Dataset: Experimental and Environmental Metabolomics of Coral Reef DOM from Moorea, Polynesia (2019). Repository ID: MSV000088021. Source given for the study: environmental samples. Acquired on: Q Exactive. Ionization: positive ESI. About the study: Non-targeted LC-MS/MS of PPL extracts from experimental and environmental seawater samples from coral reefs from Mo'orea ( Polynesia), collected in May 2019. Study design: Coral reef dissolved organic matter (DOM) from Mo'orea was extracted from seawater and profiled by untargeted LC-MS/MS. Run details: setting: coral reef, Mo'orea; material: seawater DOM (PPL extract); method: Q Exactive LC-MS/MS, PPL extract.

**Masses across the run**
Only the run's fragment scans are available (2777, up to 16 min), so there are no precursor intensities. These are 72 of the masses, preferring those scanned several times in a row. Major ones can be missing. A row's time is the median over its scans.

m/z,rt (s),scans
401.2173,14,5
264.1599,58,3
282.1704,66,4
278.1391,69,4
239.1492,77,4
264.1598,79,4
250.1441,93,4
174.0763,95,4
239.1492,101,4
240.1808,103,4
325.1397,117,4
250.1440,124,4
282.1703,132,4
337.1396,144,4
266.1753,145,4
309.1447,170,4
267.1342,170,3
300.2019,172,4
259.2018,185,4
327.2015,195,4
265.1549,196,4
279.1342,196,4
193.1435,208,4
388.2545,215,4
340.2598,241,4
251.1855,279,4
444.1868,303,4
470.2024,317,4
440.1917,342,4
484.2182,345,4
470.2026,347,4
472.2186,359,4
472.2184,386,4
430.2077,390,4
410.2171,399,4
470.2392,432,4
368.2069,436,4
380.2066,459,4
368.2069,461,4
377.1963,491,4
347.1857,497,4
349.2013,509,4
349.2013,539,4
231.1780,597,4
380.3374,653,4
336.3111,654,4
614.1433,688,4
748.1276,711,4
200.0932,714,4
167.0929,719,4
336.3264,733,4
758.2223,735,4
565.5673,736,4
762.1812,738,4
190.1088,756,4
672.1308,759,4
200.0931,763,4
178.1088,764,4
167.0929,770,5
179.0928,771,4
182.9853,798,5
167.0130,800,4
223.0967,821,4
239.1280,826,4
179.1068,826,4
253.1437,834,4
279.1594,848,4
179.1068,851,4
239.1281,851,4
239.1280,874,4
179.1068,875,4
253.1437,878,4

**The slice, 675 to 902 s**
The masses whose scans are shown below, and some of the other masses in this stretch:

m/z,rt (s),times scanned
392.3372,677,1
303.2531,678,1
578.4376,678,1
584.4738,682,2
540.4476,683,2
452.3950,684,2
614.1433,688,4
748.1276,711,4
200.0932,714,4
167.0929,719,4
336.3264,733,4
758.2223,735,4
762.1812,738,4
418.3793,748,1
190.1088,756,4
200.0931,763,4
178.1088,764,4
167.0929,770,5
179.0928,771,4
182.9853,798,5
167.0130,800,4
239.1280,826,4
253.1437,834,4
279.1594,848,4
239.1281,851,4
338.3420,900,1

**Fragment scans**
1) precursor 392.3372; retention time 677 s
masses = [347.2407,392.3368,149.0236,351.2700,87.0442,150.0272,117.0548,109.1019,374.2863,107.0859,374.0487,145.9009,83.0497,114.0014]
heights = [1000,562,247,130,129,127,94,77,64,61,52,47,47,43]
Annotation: Composition C21H46NO5+; not identified further. A better scan would help confirm this. Much of the strong signal is not assigned to this ion.

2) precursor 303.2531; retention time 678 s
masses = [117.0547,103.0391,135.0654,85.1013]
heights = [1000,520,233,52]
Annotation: Ion C17H35O4+, likely [M+H]+ of C17H34O4; structure open. Confidence 0.98.
Annotated peaks:
m/z 85.1013 C6H13+
m/z 103.0391 C4H7O3+
m/z 117.0547 C5H9O3+ (loss of C12H26O)
m/z 135.0654 C5H11O4+ (loss of C12H24)

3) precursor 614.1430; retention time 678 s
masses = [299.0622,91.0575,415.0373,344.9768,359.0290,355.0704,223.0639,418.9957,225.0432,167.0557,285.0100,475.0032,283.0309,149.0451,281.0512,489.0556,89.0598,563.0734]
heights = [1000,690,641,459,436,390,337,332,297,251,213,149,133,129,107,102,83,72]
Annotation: Small ions: 89.0598 C4H9O2+. Formula: undetermined. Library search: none.

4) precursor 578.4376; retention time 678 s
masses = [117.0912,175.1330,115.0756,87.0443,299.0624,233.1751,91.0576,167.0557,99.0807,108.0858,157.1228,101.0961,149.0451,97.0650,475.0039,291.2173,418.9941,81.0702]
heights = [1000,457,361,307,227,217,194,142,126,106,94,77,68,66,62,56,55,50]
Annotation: Small ions: 157.1228 C9H17O2+, 149.0451 C5H9O5+, 117.0912 C6H13O2+, 115.0756 C6H11O2+, 101.0961 C6H13O+, 99.0807 C6H11O+, 97.0650 C6H9O+, 87.0443 C4H7O2+, 81.0702 C6H9+. Formula: undetermined. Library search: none.

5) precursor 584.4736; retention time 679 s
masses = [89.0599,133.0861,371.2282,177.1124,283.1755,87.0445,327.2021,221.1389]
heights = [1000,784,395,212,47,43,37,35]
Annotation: [M+NH4]+ of C30H62O9; a weak lead is CCCCCCCCCCCCCCOCCOCCOCCOCCOCCOCCOCCOCCO or something close to it. Confidence 0.60.
Annotated peaks:
m/z 87.0445 C4H7O2+
m/z 89.0599 C4H9O2+
m/z 133.0861 C6H13O3+
m/z 177.1124 C8H17O4+
m/z 283.1755 C12H27O7+
m/z 371.2282 C16H35O9+

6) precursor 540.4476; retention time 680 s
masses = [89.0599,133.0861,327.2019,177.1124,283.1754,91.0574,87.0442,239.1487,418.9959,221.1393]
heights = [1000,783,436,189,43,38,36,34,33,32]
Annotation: [M+NH4]+ of C28H58O8; a weak lead is CCCCCCCCCCCCCCOCCOCCOCCOCCOCCOCCOCCO or something close to it. Confidence 0.60. Likely class: Organooxygen compounds.
Annotated peaks:
m/z 283.1754 C12H27O7+
m/z 327.2019 C14H31O8+

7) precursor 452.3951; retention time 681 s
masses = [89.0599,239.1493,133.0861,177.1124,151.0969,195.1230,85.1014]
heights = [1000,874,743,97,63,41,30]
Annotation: [M+NH4]+ of C24H50O6; probably CCCCCCCCCCCCCCOCCOCCOCCOCCOCCO or a near isomer. Confidence 0.75. Likely class: Organooxygen compounds.
Annotated peaks:
m/z 151.0969 C6H15O4+
m/z 195.1230 C8H19O5+
m/z 239.1493 C10H23O6+

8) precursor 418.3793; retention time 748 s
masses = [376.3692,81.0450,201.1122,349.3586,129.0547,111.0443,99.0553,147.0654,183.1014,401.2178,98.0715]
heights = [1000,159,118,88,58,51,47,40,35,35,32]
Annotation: Ion C26H48N3O+, likely [M+H]+ of C26H47N3O; structure open. Confidence 0.75.
Annotated peaks:
m/z 81.0450 C4H5N2+
m/z 99.0553 C4H7N2O+
m/z 349.3586 C23H45N2+ (loss of C3H3NO)
m/z 376.3692 C24H46N3+ (loss of C2H2O)

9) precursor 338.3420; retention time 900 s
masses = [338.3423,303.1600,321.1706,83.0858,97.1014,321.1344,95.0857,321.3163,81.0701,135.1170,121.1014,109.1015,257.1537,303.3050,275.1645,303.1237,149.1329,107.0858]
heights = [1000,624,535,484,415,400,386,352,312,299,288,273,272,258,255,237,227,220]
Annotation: Composition C22H44NO+; not identified further. Confidence 1.00.
Annotated peaks:
m/z 81.0701 C6H9+
m/z 83.0858 C6H11+
m/z 95.0857 C7H11+
m/z 97.1014 C7H13+
m/z 107.0858 C8H11+
m/z 109.1015 C8H13+
m/z 121.1014 C9H13+
m/z 135.1170 C10H15+
m/z 149.1329 C11H17+
m/z 303.3050 C22H39+ (loss of H2O + NH3)
m/z 321.3163 C22H41O+ (loss of NH3)
m/z 338.3423 C22H44NO+ precursor

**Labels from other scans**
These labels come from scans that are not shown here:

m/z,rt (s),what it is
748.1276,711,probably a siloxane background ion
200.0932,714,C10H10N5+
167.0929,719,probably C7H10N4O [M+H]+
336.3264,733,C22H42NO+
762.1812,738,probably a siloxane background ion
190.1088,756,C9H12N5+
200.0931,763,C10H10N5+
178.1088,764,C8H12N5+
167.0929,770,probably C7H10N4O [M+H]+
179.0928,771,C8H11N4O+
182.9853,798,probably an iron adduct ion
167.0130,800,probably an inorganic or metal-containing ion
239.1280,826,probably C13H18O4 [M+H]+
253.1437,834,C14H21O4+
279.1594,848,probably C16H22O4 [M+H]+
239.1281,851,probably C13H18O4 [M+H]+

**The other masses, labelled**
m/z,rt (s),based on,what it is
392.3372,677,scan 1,probably C21H46NO5+ (the spectrum may be mixed)
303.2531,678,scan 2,probably C17H34O4 [M+H]+
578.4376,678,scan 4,not assigned
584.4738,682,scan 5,"tentatively CCCCCCCCCCCCCCOCCOCCOCCOCCOCCOCCOCCOCCO or an isomer, C30H62O9 [M+NH4]+, usually a lab contaminant"
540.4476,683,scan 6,"tentatively CCCCCCCCCCCCCCOCCOCCOCCOCCOCCOCCOCCO or an isomer, C28H58O8 [M+NH4]+, usually a lab contaminant"
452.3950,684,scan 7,"likely CCCCCCCCCCCCCCOCCOCCOCCOCCOCCO or an isomer, C24H50O6 [M+NH4]+, usually a lab contaminant"
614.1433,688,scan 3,not assigned
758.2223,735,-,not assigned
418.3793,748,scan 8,probably C26H47N3O [M+H]+
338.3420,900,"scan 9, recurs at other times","C22H44NO+ (perhaps background, or a peak's tail)"